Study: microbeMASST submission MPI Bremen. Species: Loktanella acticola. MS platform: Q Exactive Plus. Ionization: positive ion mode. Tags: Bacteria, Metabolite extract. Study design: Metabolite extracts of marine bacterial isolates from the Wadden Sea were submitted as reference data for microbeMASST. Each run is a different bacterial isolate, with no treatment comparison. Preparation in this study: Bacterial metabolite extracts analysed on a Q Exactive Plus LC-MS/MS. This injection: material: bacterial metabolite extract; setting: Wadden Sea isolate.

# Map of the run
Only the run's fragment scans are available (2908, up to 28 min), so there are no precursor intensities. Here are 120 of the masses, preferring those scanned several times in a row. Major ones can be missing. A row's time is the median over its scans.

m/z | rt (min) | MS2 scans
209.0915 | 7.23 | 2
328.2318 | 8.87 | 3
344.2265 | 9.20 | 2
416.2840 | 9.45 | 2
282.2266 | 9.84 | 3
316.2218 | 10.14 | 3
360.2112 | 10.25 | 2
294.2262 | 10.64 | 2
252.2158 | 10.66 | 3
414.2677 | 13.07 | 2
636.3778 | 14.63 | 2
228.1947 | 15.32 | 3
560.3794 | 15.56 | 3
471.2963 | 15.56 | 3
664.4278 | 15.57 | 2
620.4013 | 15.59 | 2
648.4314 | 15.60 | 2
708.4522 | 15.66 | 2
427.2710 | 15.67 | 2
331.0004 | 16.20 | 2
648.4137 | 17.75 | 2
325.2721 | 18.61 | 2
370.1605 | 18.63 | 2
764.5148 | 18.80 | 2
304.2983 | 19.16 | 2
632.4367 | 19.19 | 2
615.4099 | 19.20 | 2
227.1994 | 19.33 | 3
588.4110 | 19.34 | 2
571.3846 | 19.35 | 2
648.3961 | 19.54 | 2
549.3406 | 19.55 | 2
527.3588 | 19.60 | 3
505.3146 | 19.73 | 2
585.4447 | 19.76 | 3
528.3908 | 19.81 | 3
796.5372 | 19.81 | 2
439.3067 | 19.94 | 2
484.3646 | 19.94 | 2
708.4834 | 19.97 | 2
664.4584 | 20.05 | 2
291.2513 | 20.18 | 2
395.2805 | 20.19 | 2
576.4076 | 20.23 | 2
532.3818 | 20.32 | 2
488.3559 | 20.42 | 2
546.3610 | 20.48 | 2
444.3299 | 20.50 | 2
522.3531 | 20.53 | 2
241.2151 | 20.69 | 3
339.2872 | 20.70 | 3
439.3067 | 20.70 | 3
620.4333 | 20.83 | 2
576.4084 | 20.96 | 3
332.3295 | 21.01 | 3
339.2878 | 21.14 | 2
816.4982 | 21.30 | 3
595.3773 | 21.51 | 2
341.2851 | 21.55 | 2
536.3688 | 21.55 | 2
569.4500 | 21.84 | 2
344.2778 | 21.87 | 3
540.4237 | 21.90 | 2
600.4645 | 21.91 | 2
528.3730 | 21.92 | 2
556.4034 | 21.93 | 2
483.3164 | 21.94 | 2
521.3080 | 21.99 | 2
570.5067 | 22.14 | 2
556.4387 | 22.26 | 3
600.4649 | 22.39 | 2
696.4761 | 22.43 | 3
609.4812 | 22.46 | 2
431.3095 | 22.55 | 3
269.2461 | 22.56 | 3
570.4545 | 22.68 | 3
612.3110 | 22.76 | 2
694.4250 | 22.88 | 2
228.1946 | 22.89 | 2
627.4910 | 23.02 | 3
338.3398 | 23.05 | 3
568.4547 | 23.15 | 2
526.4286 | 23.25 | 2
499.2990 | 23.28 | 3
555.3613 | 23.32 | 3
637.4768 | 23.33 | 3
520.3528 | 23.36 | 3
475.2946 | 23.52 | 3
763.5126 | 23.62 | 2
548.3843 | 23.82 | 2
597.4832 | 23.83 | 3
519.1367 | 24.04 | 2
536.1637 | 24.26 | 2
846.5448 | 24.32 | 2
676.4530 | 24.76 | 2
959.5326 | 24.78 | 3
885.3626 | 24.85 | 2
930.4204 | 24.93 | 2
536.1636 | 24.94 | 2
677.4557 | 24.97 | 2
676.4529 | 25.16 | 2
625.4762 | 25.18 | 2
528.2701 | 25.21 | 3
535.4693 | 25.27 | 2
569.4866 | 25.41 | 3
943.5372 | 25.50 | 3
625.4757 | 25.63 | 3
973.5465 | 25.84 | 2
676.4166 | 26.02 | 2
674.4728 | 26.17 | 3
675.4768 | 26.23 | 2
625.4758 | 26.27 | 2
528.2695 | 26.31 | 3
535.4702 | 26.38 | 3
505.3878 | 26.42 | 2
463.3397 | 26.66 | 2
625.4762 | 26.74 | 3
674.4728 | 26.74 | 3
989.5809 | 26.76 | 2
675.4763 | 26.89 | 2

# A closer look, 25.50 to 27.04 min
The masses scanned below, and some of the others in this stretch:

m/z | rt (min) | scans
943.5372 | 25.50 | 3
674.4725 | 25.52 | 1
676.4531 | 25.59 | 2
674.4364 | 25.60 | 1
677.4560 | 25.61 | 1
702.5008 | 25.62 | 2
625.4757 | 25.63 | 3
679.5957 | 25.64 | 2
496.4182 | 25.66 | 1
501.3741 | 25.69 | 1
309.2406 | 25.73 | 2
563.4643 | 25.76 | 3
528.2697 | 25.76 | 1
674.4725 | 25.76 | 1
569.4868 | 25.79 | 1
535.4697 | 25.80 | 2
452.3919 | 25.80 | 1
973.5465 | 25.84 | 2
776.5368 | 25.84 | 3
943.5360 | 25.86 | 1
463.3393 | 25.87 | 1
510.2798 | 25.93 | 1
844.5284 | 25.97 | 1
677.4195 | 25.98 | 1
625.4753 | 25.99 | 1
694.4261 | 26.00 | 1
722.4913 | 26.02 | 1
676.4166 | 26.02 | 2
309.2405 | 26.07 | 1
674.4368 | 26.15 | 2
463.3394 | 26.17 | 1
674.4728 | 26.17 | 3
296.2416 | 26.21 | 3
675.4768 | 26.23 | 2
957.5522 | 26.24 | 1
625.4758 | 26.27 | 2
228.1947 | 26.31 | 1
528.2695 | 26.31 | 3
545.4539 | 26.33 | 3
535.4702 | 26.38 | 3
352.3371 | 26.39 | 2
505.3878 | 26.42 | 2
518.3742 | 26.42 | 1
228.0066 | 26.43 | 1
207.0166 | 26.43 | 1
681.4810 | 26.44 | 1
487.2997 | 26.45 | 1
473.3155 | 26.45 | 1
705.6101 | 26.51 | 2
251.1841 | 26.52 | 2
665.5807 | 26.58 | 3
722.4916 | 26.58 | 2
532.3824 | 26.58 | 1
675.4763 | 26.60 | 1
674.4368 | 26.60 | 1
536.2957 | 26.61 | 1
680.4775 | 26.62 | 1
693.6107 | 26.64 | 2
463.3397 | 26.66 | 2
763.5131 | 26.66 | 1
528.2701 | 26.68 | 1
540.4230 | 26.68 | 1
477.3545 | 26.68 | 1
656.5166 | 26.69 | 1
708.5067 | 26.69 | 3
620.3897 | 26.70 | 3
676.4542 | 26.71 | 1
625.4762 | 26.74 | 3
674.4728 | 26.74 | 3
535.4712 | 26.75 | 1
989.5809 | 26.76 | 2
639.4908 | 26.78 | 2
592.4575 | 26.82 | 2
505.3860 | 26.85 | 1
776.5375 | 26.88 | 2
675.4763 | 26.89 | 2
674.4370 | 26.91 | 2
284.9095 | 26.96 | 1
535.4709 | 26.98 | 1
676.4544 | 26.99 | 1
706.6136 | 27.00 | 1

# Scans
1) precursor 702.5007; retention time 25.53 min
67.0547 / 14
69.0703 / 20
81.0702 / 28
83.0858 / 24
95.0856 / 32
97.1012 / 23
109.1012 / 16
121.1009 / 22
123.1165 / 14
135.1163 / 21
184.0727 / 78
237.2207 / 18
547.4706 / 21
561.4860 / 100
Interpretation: Composition C38H73NO8P+; not identified further.
Peaks: 67.0547 = C5H7+ | 69.0703 = C5H9+ | 81.0702 = C6H9+ | 83.0858 = C6H11+ | 95.0856 = C7H11+ | 97.1012 = C7H13+ | 109.1012 = C8H13+ | 121.1009 = C9H13+ | 123.1165 = C9H15+ | 135.1163 = C10H15+ | 184.0727 = C5H15NO4P+ | 237.2207 = C16H29O+ | 547.4706 = C35H63O4+ (loss of C3H10NO4P) | 561.4860 = C36H65O4+ (loss of C2H8NO4P)

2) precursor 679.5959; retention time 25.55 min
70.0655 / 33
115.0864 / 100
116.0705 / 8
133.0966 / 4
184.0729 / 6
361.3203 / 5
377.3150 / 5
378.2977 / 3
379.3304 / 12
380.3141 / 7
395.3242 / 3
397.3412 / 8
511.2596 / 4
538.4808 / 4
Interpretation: Likely formula C41H78N2O5 ([M+H]+, ion C41H79N2O5+).
Chance of each structure for C41H78N2O5 [M+H]+: CCCCCCCCC=CCCCCCCCC(=O)OC(CCCCCCCCCCCCCCC)CC(=O)NC(CCCN)C(=O)O (in silico) 0.13 | CCCCCCCCC=CCCCCCCCC(=O)OC(CCCCCCCCC)CCCCCCCC(=O)NC(CCCN)C(=O)O 0.06 | CCCCCCCCC=CCCCCCCCC(=O)OC(CCCCCC)CCCCCCCCCCC(=O)NC(CCCN)C(=O)O (in silico) 0.03 | not listed 0.78
Peaks: 70.0655 = C4H8N+ | 115.0864 = C5H11N2O+ | 116.0705 = C5H10NO2+ | 361.3203 = C23H41N2O+ | 377.3150 = C23H41N2O2+ | 379.3304 = C23H43N2O2+ | 380.3141 = C23H42NO3+ | 397.3412 = C23H45N2O3+

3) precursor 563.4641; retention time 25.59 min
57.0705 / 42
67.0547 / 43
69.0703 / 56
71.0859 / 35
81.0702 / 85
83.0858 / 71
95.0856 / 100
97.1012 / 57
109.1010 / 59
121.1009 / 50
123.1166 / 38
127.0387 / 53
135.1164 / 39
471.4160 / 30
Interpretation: Tentative composition C35H63O5+.
Peaks: 57.0705 = C4H9+ | 67.0547 = C5H7+ | 69.0703 = C5H9+ | 71.0859 = C5H11+ | 81.0702 = C6H9+ | 83.0858 = C6H11+ | 95.0856 = C7H11+ | 97.1012 = C7H13+ | 109.1010 = C8H13+ | 121.1009 = C9H13+ | 123.1166 = C9H15+ | 127.0387 = C6H7O3+ | 135.1164 = C10H15+

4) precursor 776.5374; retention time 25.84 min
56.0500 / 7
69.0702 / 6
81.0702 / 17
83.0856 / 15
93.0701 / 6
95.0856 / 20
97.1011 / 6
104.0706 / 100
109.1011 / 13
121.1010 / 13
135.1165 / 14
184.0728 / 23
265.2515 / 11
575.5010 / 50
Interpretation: Small ions: 135.1165 C10H15+, 121.1010 C9H13+, 109.1011 C8H13+, 104.0706 C4H10NO2+, 97.1011 C7H13+, 95.0856 C7H11+, 93.0701 C7H9+, 83.0856 C6H11+, 81.0702 C6H9+, 69.0702 C5H9+, 56.0500 C3H6N+. No formula scored well. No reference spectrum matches.

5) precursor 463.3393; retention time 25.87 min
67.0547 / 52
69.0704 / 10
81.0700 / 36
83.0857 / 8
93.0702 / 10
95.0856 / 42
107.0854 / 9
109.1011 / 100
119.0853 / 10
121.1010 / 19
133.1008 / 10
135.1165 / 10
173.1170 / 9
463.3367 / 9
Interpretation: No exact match. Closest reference: 2-[(E)-11-hydroxy-6-(hydroxymethyl)-2,4,8,10-tetramethyldodec-2-enylidene]-4-methylpentanedioic acid, CC(=CC(C)CC(CO)CC(C)CC(C)C(C)O)C=C(CC(C)C(=O)O)C(=O)O ([M+H-H2O]+ 395.2792), shifted by +68.0626 (+C5H8). Ion formula C28H47O5+. The link is tentative.
Peaks: 67.0547 = C5H7+ | 69.0704 = C5H9+ | 81.0700 = C6H9+ | 83.0857 = C6H11+ | 93.0702 = C7H9+ | 95.0856 = C7H11+ | 107.0854 = C8H11+ | 109.1011 = C8H13+ | 119.0853 = C9H11+ | 121.1010 = C9H13+ | 133.1008 = C10H13+ | 135.1165 = C10H15+ | 463.3367 = precursor

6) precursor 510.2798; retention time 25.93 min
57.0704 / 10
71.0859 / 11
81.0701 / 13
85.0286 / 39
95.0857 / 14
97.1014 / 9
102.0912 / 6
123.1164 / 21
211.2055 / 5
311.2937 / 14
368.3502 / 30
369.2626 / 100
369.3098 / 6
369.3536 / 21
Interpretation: Tentative composition C23H45NO9P+.
Peaks: 57.0704 = C4H9+ | 71.0859 = C5H11+ | 81.0701 = C6H9+ | 85.0286 = C4H5O2+ | 95.0857 = C7H11+ | 97.1014 = C7H13+ | 102.0912 = C5H12NO+ | 123.1164 = C9H15+ | 211.2055 = C14H27O+ | 311.2937 = C20H39O2+ (loss of C3H6NO7P) | 369.2626 = C21H37O5+ (loss of C2H8NO4P)

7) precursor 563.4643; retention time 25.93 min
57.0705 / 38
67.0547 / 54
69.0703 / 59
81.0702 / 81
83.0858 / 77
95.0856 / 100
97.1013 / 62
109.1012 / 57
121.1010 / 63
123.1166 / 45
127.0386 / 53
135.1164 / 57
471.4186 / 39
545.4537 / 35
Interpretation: Tentative composition C35H63O5+.
Peaks: 57.0705 = C4H9+ | 67.0547 = C5H7+ | 69.0703 = C5H9+ | 81.0702 = C6H9+ | 83.0858 = C6H11+ | 95.0856 = C7H11+ | 97.1013 = C7H13+ | 109.1012 = C8H13+ | 121.1010 = C9H13+ | 123.1166 = C9H15+ | 127.0386 = C6H7O3+ | 135.1164 = C10H15+ | 471.4186 = C32H55O2+ (loss of C3H8O3) | 545.4537 = C35H61O4+ (loss of H2O)

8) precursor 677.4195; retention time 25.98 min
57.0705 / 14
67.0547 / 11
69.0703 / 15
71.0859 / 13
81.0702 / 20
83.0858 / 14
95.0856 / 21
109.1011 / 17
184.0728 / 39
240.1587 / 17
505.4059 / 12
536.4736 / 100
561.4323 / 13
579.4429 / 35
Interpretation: Small ions: 109.1011 C8H13+, 95.0856 C7H11+, 83.0858 C6H11+, 81.0702 C6H9+, 71.0859 C5H11+, 69.0703 C5H9+, 67.0547 C5H7+. No formula scored well. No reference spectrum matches.

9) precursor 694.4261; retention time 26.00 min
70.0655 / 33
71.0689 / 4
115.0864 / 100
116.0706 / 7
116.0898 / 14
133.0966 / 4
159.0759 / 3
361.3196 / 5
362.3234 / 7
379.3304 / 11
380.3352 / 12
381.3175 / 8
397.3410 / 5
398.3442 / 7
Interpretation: Small ions: 116.0706 C5H10NO2+, 115.0864 C5H11N2O+, 70.0655 C4H8N+. No formula scored well. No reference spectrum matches.

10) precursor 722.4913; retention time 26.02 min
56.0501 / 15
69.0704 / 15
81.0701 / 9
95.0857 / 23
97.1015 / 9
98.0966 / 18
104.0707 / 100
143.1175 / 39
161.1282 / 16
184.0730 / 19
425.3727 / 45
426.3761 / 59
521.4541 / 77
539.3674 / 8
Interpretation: Small ions: 161.1282 C7H17N2O2+, 143.1175 C7H15N2O+, 104.0707 C4H10NO2+, 98.0966 C6H12N+, 97.1015 C7H13+, 95.0857 C7H11+, 81.0701 C6H9+, 69.0704 C5H9+. No formula scored well. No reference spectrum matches.

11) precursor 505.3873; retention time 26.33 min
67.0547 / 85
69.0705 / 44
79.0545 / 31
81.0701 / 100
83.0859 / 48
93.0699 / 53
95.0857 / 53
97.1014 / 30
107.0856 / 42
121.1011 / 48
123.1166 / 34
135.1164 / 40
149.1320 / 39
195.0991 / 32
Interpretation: Tentative composition C31H53O5+.
Peaks: 67.0547 = C5H7+ | 69.0705 = C5H9+ | 79.0545 = C6H7+ | 81.0701 = C6H9+ | 83.0859 = C6H11+ | 93.0699 = C7H9+ | 95.0857 = C7H11+ | 97.1014 = C7H13+ | 107.0856 = C8H11+ | 121.1011 = C9H13+ | 123.1166 = C9H15+ | 135.1164 = C10H15+ | 149.1320 = C11H17+

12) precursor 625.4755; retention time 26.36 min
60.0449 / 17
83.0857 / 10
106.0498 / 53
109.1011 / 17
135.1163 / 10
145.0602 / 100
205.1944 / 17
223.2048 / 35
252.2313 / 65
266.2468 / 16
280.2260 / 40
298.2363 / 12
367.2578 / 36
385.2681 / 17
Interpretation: Likely formula C35H64N2O7 ([M+H]+, ion C35H65N2O7+).
Chance of each structure for C35H64N2O7 [M+H]+: CC(C)CCCCCCCC=CCCC(=O)OC(CCCCCCCCCC(C)C)CC(=O)NCC(=O)NC(CO)C(=O)O (in silico) 0.06 | CCCCCC=CCCCCCCCC(=O)OC(CCCCCCC)CCCCCCC(=O)NCC(=O)NC(CO)C(=O)O 0.05 | not listed 0.89
Peaks: 60.0449 = C2H6NO+ | 83.0857 = C6H11+ | 106.0498 = C3H8NO3+ | 109.1011 = C8H13+ | 135.1163 = C10H15+ | 145.0602 = C5H9N2O3+ | 205.1944 = C15H25+ | 223.2048 = C15H27O+ | 252.2313 = C16H30NO+ | 266.2468 = C17H32NO+ | 280.2260 = C17H30NO2+ | 298.2363 = C17H32NO3+ | 367.2578 = C20H35N2O4+ | 385.2681 = C20H37N2O5+

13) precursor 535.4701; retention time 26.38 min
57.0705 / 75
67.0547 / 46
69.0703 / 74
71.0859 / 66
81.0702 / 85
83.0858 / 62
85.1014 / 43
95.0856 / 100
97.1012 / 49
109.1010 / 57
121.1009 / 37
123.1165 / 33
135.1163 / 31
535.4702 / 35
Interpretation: Likely formula C34H64O5 ([M+H-H2O]+, ion C34H63O4+). Likely class: Glycerolipids.
Peaks: 57.0705 = C4H9+ | 67.0547 = C5H7+ | 69.0703 = C5H9+ | 71.0859 = C5H11+ | 81.0702 = C6H9+ | 83.0858 = C6H11+ | 85.1014 = C6H13+ | 95.0856 = C7H11+ | 97.1012 = C7H13+ | 109.1010 = C8H13+ | 121.1009 = C9H13+ | 123.1165 = C9H15+ | 135.1163 = C10H15+ | 535.4702 = precursor

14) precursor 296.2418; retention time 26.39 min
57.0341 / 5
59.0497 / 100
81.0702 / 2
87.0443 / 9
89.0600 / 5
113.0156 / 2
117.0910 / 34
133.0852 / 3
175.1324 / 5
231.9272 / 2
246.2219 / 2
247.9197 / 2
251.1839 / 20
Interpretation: Likely formula C14H30O5 ([M+NH4]+, ion C14H34NO5+).
Chance of each structure for C14H30O5 [M+NH4]+: CCOCC(C)OCC(C)OCC(C)OCC(C)O 0.27 | 2-[2-[2-(2-ethoxypropoxy)propoxy]propoxy]propan-1-ol, CCOC(C)COC(C)COC(C)COC(C)CO 0.08 | CCOCCCOCCCOCCCOCCCO (in silico) 0.03 | not listed 0.62
Peaks: 57.0341 = C3H5O+ | 59.0497 = C3H7O+ | 87.0443 = C4H7O2+ | 89.0600 = C4H9O2+ | 117.0910 = C6H13O2+ | 251.1839 = C12H27O5+ (loss of C2H7N)

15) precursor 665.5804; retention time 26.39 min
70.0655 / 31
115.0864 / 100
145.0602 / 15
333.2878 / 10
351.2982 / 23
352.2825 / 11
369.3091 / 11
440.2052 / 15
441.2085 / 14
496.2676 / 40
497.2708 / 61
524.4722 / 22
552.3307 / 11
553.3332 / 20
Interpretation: Likely formula C40H76N2O5 ([M+H]+, ion C40H77N2O5+).

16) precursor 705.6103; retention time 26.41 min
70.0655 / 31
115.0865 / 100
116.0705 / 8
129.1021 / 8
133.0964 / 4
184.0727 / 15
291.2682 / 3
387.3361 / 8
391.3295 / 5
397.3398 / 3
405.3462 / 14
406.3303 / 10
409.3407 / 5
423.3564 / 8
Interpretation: Likely formula C43H80N2O5 ([M+H]+, ion C43H81N2O5+).
Chance of each structure for C43H80N2O5 [M+H]+: CCCCCCCCC=CCCCCCCCC(=O)OC(C=CCCCCCCCC)CCCCCCCCC(=O)NC(CCCN)C(=O)O 0.17 | CCCCCCCCC=CCCCCCCCC(=O)OC(CCCCCCCC=CCCCCCCCC)CC(=O)NC(CCCN)C(=O)O (in silico) 0.08 | CCCCCCC=CCC=CCCCCCCCCCC(=O)OC(CCCCCCCC)CCCCCCCC(=O)NC(CCCN)C(=O)O 0.04 | not listed 0.71
Peaks: 70.0655 = C4H8N+ | 115.0865 = C5H11N2O+ | 116.0705 = C5H10NO2+ | 129.1021 = C6H13N2O+ | 387.3361 = C25H43N2O+ | 405.3462 = C25H45N2O2+ | 406.3303 = C25H44NO3+ | 409.3407 = C24H45N2O3+ | 423.3564 = C25H47N2O3+

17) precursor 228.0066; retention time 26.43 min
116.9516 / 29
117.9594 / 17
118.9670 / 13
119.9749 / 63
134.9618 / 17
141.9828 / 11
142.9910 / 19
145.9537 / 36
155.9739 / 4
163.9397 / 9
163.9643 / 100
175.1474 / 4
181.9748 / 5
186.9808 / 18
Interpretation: Likely inorganic or metal-containing ion.

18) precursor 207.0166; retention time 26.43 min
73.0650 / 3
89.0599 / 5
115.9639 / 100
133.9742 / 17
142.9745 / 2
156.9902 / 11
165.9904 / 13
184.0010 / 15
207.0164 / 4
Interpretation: Likely inorganic or metal-containing ion.

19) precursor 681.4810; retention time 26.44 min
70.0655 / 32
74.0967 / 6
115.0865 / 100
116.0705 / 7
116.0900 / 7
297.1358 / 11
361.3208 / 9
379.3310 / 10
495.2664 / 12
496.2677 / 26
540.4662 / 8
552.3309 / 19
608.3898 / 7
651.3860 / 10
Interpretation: Small ions: 116.0705 C5H10NO2+, 115.0865 C5H11N2O+, 74.0967 C4H12N+, 70.0655 C4H8N+. No formula scored well. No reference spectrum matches.

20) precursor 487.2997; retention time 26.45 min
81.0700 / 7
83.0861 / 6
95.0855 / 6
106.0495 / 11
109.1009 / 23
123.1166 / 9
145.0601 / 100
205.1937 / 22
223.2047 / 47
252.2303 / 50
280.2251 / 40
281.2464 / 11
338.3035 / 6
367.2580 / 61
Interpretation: Likely formula C24H42N2O8 ([M+H]+, ion C24H43N2O8+).
Peaks: 81.0700 = C6H9+ | 83.0861 = C6H11+ | 95.0855 = C7H11+ | 106.0495 = C3H8NO3+ | 109.1009 = C8H13+ | 123.1166 = C9H15+ | 145.0601 = C5H9N2O3+ | 223.2047 = C15H27O+ | 281.2464 = C18H33O2+ | 338.3035 = C21H40NO2+ (loss of C3H3NO6) | 367.2580 = C20H35N2O4+ (loss of C4H8O4)

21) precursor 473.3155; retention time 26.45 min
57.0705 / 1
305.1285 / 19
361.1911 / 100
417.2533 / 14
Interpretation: Tentative composition C29H46O3P+.
Peaks: 305.1285 = C17H22O3P+ (loss of C12H24) | 361.1911 = C21H30O3P+ (loss of C8H16) | 417.2533 = C25H38O3P+ (loss of C4H8)

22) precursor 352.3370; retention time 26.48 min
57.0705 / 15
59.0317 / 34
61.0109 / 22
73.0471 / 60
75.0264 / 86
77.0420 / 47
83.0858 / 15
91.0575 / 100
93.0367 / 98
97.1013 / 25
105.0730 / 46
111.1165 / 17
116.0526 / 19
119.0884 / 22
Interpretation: Small ions: 111.1165 C8H15+, 97.1013 C7H13+, 83.0858 C6H11+. No formula scored well. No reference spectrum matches.

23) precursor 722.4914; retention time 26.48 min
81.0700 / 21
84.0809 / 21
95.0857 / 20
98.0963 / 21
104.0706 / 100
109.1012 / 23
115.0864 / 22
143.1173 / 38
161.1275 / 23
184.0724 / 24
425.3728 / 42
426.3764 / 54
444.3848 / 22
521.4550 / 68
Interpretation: Small ions: 143.1173 C7H15N2O+, 115.0864 C5H11N2O+, 109.1012 C8H13+, 104.0706 C4H10NO2+, 98.0963 C6H12N+, 95.0857 C7H11+, 84.0809 C5H10N+, 81.0700 C6H9+. No formula scored well. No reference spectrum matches.

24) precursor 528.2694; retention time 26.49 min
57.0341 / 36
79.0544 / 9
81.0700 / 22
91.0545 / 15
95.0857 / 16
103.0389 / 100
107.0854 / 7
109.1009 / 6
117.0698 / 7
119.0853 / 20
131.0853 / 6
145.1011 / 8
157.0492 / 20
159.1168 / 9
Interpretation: Tentative composition C26H43NO8P+.
Peaks: 57.0341 = C3H5O+ | 79.0544 = C6H7+ | 81.0700 = C6H9+ | 91.0545 = C7H7+ | 95.0857 = C7H11+ | 103.0389 = C4H7O3+ | 107.0854 = C8H11+ | 109.1009 = C8H13+ | 117.0698 = C9H9+ | 119.0853 = C9H11+ | 131.0853 = C10H11+ | 145.1011 = C11H13+ | 157.0492 = C7H9O4+ | 159.1168 = C12H15+

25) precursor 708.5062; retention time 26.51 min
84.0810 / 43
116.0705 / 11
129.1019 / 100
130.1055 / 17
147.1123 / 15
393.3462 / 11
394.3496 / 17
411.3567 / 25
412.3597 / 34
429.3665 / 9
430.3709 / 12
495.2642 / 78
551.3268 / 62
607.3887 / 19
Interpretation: Small ions: 147.1123 C6H15N2O2+, 129.1019 C6H13N2O+, 116.0705 C5H10NO2+, 84.0810 C5H10N+. No formula scored well. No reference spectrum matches.

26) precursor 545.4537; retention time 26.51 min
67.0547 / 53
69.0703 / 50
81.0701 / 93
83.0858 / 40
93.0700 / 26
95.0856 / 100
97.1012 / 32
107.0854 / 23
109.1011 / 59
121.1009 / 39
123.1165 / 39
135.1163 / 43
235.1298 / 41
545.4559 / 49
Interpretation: Tentative composition C35H61O4+.
Peaks: 67.0547 = C5H7+ | 69.0703 = C5H9+ | 81.0701 = C6H9+ | 83.0858 = C6H11+ | 93.0700 = C7H9+ | 95.0856 = C7H11+ | 97.1012 = C7H13+ | 107.0854 = C8H11+ | 109.1011 = C8H13+ | 121.1009 = C9H13+ | 123.1165 = C9H15+ | 135.1163 = C10H15+ | 545.4559 = precursor

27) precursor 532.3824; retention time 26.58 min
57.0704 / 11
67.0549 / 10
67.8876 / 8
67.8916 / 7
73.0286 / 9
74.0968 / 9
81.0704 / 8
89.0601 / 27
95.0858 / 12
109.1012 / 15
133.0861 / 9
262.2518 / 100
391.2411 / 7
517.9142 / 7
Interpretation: Tentative composition C28H54NO8+.
Peaks: 57.0704 = C4H9+ | 67.0549 = C5H7+ | 73.0286 = C3H5O2+ | 74.0968 = C4H12N+ | 81.0704 = C6H9+ | 95.0858 = C7H11+ | 109.1012 = C8H13+ | 262.2518 = C18H32N+

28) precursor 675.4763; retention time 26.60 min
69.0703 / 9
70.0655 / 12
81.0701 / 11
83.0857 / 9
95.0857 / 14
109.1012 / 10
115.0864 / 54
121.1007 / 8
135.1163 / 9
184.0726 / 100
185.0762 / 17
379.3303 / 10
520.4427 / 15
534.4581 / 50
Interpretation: Composition C36H69NO8P+; not identified further. What was isolated is the M+1 isotope of that ion.

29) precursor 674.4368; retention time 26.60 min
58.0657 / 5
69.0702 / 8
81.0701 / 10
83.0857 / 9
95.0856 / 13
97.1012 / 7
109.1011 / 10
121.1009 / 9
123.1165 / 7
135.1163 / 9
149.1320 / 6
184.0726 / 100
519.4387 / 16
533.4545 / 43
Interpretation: Tentative composition C35H65NO9P+. The call may need more than this one scan.
Peaks: 58.0657 = C3H8N+ | 69.0702 = C5H9+ | 81.0701 = C6H9+ | 83.0857 = C6H11+ | 95.0856 = C7H11+ | 97.1012 = C7H13+ | 109.1011 = C8H13+ | 121.1009 = C9H13+ | 123.1165 = C9H15+ | 135.1163 = C10H15+ | 149.1320 = C11H17+ | 184.0726 = C5H15NO4P+ | 519.4387 = C33H59O4+ (loss of C2H6NO5P) | 533.4545 = C34H61O4+ (loss of CH4NO5P)

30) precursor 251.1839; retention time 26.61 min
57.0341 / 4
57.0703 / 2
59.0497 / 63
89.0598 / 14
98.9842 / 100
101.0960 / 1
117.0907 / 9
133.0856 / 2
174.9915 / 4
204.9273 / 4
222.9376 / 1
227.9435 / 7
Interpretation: Composition C12H27O5+; not identified further. Some main peaks are unassigned, so the spectrum may be mixed.

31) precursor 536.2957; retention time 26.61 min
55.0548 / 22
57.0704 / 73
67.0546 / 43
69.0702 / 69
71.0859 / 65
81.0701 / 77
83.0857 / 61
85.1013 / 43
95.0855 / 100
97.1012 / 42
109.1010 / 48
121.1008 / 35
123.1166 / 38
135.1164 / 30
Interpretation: Tentative formulas, best first: C25H47NO9P+, score 0.69. Top candidate: [M+H]+ of C25H46NO9P. Under C25H47NO9P+: assigned ions: 135.1164 C10H15+, 123.1166 C9H15+, 121.1008 C9H13+, 109.1010 C8H13+, 97.1012 C7H13+, 95.0855 C7H11+, 85.1013 C6H13+, 83.0857 C6H11+, 81.0701 C6H9+, 71.0859 C5H11+, 69.0702 C5H9+, 67.0546 C5H7+, 57.0704 C4H9+, 55.0548 C4H7+. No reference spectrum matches.

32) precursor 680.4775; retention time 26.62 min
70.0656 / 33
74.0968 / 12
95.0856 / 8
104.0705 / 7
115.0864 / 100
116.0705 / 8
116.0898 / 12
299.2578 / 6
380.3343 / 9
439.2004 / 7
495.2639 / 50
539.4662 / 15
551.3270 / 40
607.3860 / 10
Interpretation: Tentative composition C42H67NO4P+. Another ion of the same compound would help confirm this.

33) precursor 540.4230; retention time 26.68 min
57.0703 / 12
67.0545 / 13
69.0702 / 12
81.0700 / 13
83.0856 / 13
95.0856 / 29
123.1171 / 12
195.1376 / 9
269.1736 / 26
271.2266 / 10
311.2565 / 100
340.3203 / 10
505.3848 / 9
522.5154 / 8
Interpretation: Tentative composition C31H58NO6+.
Peaks: 57.0703 = C4H9+ | 67.0545 = C5H7+ | 69.0702 = C5H9+ | 81.0700 = C6H9+ | 83.0856 = C6H11+ | 95.0856 = C7H11+ | 123.1171 = C9H15+ | 195.1376 = C12H19O2+ | 269.1736 = C15H25O4+ | 271.2266 = C16H31O3+ | 311.2565 = C19H35O3+ | 340.3203 = C21H42NO2+

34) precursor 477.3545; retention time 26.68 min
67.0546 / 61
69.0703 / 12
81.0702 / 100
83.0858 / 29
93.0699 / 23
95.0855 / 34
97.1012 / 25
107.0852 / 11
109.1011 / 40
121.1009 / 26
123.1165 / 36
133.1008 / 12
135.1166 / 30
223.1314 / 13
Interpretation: The ion is best explained as C29H49O5+.
Peaks: 67.0546 = C5H7+ | 69.0703 = C5H9+ | 81.0702 = C6H9+ | 83.0858 = C6H11+ | 93.0699 = C7H9+ | 95.0855 = C7H11+ | 97.1012 = C7H13+ | 107.0852 = C8H11+ | 109.1011 = C8H13+ | 121.1009 = C9H13+ | 123.1165 = C9H15+ | 133.1008 = C10H13+ | 135.1166 = C10H15+

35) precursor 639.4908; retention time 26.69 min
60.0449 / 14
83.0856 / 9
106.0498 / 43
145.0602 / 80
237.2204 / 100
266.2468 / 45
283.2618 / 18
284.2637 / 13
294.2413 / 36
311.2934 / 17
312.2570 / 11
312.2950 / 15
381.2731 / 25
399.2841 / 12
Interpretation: Likely formula C36H66N2O7 ([M+H]+, ion C36H67N2O7+).
Peaks: 60.0449 = C2H6NO+ | 83.0856 = C6H11+ | 106.0498 = C3H8NO3+ | 145.0602 = C5H9N2O3+ | 237.2204 = C16H29O+ | 266.2468 = C17H32NO+ | 283.2618 = C18H35O2+ | 294.2413 = C18H32NO2+ | 311.2934 = C20H39O2+ | 381.2731 = C21H37N2O4+ | 399.2841 = C21H39N2O5+

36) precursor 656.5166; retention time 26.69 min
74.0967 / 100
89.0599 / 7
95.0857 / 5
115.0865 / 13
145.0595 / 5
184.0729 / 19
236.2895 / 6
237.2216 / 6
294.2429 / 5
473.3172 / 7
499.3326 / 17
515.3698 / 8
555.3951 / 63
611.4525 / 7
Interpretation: Composition C36H70N3O7+; not identified further. Another ion of the same compound would help confirm this.
Peaks: 74.0967 = C4H12N+ | 95.0857 = C7H11+ | 115.0865 = C5H11N2O+ | 237.2216 = C16H29O+ | 294.2429 = C18H32NO2+ | 515.3698 = C27H51N2O7+ (loss of C9H19N)

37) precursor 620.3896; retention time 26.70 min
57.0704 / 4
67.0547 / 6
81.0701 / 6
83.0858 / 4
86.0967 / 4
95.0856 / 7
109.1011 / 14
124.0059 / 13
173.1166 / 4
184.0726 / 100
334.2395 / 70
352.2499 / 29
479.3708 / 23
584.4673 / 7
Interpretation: Tentative composition C31H59NO9P+.
Peaks: 67.0547 = C5H7+ | 81.0701 = C6H9+ | 83.0858 = C6H11+ | 95.0856 = C7H11+ | 109.1011 = C8H13+ | 184.0726 = C5H15NO4P+ | 479.3708 = C29H51O5+ (loss of C2H8NO4P)

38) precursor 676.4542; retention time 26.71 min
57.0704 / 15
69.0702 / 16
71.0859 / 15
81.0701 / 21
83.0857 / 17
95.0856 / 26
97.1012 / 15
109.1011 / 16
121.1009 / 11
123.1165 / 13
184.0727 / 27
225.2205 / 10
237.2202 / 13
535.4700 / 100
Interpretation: Small ions: 123.1165 C9H15+, 121.1009 C9H13+, 109.1011 C8H13+, 97.1012 C7H13+, 95.0856 C7H11+, 83.0857 C6H11+, 81.0701 C6H9+, 71.0859 C5H11+, 69.0702 C5H9+. No formula scored well. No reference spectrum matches.

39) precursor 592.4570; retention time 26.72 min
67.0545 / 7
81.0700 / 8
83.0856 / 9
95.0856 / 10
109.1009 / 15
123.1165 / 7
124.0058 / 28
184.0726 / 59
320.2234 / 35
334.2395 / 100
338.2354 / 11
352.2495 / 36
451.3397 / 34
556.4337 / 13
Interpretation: Small ions: 123.1165 C9H15+, 109.1009 C8H13+, 95.0856 C7H11+, 83.0856 C6H11+, 81.0700 C6H9+, 67.0545 C5H7+. No formula scored well. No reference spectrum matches.

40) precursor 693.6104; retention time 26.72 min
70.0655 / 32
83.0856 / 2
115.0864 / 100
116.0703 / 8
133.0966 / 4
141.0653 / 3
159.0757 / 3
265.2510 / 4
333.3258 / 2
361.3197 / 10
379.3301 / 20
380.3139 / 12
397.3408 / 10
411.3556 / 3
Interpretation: Likely formula C42H80N2O5 ([M+H]+, ion C42H81N2O5+).
Chance of each structure for C42H80N2O5 [M+H]+: CCCCCCCCCCCCCCCC(CC(=O)NC(CCCN)C(=O)O)OC(=O)CCCCCCCCCC1CC1CCCCCC 0.24 | CCCCCCCCCC=CCCCCCCCC(=O)OC(CCCCCCCCC)CCCCCCCC(=O)NC(CCCN)C(=O)O 0.03 | CCCCCCCCC=CCCCCCCCCC(=O)OC(CCCCCCCCCCCCCCC)CC(=O)NC(CCCN)C(=O)O (in silico) 0.03 | not listed 0.70
Peaks: 70.0655 = C4H8N+ | 115.0864 = C5H11N2O+ | 116.0703 = C5H10NO2+ | 133.0966 = C5H13N2O2+ | 361.3197 = C23H41N2O+ | 379.3301 = C23H43N2O2+ | 380.3139 = C23H42NO3+ | 397.3408 = C23H45N2O3+

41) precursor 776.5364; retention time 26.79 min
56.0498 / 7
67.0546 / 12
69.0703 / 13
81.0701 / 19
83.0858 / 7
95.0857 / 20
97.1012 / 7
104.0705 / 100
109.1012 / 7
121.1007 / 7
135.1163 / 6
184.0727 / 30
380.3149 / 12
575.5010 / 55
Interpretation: Small ions: 135.1163 C10H15+, 121.1007 C9H13+, 109.1012 C8H13+, 104.0705 C4H10NO2+, 97.1012 C7H13+, 95.0857 C7H11+, 83.0858 C6H11+, 81.0701 C6H9+, 69.0703 C5H9+, 67.0546 C5H7+, 56.0498 C3H6N+. No formula scored well. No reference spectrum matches.

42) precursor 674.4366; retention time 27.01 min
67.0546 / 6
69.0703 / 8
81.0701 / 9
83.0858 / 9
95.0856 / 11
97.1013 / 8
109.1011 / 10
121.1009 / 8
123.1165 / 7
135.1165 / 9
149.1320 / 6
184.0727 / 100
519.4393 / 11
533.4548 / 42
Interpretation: Small ions: 149.1320 C11H17+, 135.1165 C10H15+, 123.1165 C9H15+, 121.1009 C9H13+, 109.1011 C8H13+, 97.1013 C7H13+, 95.0856 C7H11+, 83.0858 C6H11+, 81.0701 C6H9+, 69.0703 C5H9+, 67.0546 C5H7+. Tentative formulas, best first: C35H65NO9P+, score 0.31. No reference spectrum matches.

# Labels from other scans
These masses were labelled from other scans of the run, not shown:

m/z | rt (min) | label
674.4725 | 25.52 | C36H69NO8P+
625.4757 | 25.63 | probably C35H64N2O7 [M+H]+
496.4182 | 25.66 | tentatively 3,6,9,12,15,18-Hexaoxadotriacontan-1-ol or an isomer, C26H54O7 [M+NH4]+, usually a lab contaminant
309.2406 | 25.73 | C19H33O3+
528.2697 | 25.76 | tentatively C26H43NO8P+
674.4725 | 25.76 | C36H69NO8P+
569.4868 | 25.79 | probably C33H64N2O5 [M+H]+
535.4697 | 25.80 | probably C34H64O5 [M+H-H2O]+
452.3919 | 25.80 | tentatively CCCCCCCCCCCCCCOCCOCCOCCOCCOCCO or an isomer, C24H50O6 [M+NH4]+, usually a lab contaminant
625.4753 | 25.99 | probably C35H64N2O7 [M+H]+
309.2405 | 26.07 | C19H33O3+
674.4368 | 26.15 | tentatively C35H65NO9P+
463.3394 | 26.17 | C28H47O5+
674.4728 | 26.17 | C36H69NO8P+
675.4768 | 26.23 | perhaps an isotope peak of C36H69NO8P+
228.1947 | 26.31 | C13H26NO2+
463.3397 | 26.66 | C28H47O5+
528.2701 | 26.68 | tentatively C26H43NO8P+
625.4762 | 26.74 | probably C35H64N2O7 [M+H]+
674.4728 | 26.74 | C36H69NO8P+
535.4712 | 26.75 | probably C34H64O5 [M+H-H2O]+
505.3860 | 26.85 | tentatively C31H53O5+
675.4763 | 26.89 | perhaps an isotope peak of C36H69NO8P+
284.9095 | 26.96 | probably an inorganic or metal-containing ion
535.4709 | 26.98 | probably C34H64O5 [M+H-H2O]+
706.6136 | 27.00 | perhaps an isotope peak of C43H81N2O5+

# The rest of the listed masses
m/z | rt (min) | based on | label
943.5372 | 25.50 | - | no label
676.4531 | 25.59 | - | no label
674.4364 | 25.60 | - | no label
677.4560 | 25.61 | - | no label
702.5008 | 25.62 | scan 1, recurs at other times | C38H73NO8P+ (perhaps background, or a peak's tail)
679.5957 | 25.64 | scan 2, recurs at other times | probably C41H78N2O5 [M+H]+ (perhaps background, or a peak's tail)
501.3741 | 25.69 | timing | probably [M+Na]+ of the molecule that gives 496.4182 (tentatively 3,6,9,12,15,18-Hexaoxadotriacontan-1-ol or an isomer), usually a lab contaminant
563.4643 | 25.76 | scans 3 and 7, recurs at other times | tentatively C35H63O5+ (perhaps background, or a peak's tail)
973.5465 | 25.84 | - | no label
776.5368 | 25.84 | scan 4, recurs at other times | no label (perhaps background, or a peak's tail)
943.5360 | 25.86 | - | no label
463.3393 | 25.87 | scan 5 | C28H47O5+
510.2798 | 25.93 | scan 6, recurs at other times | tentatively C23H45NO9P+ (perhaps background, or a peak's tail)
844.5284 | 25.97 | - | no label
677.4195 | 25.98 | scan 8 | no label
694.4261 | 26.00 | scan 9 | no label
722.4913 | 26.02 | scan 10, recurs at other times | no label (perhaps background, or a peak's tail)
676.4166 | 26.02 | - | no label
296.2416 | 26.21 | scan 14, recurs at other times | probably C14H30O5 [M+NH4]+ (perhaps background, or a peak's tail)
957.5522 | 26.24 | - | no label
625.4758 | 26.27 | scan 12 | probably C35H64N2O7 [M+H]+
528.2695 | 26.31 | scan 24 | tentatively C26H43NO8P+
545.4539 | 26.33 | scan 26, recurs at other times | tentatively C35H61O4+ (perhaps background, or a peak's tail)
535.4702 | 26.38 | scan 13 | probably C34H64O5 [M+H-H2O]+
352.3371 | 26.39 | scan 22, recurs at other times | no label (perhaps background, or a peak's tail)
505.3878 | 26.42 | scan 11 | tentatively C31H53O5+
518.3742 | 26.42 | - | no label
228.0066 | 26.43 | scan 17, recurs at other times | probably an inorganic or metal-containing ion (perhaps background, or a peak's tail)
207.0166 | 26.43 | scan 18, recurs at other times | probably an inorganic or metal-containing ion (perhaps background, or a peak's tail)
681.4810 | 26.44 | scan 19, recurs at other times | no label (perhaps background, or a peak's tail)
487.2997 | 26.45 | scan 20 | probably C24H42N2O8 [M+H]+
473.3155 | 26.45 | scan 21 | tentatively C29H46O3P+
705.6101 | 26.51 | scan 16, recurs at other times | probably C43H80N2O5 [M+H]+ (perhaps background, or a peak's tail)
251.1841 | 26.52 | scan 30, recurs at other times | probably C12H27O5+ (the spectrum may be mixed) (perhaps background, or a peak's tail)
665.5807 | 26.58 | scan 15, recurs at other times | probably C40H76N2O5 [M+H]+ (perhaps background, or a peak's tail)
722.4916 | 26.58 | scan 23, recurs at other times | no label (perhaps background, or a peak's tail)
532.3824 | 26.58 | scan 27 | tentatively C28H54NO8+
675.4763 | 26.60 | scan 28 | perhaps an isotope peak of C36H69NO8P+
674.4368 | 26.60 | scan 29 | tentatively C35H65NO9P+
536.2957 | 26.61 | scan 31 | no label
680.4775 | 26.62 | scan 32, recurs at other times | tentatively C42H67NO4P+ (perhaps background, or a peak's tail)
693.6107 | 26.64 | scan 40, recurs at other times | probably C42H80N2O5 [M+H]+ (perhaps background, or a peak's tail)
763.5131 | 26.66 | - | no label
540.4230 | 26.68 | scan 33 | tentatively C31H58NO6+
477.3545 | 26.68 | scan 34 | C29H49O5+
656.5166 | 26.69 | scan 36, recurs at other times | probably C36H70N3O7+ (perhaps background, or a peak's tail)
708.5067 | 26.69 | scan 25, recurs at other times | no label (perhaps background, or a peak's tail)
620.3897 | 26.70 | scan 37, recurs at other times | tentatively C31H59NO9P+ (perhaps background, or a peak's tail)
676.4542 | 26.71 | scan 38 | no label
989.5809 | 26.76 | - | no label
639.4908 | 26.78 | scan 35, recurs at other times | probably C36H66N2O7 [M+H]+ (perhaps background, or a peak's tail)
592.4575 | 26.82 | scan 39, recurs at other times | no label (perhaps background, or a peak's tail)
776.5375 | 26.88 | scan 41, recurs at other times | no label (perhaps background, or a peak's tail)
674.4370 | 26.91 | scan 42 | no label
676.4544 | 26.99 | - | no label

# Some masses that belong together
- At 25.66 min, 2 masses probably come from one molecule, tentatively 3,6,9,12,15,18-Hexaoxadotriacontan-1-ol or an isomer (C26H54O7), usually a lab contaminant: 496.4182 [M+NH4]+ and 501.3741 [M+Na]+.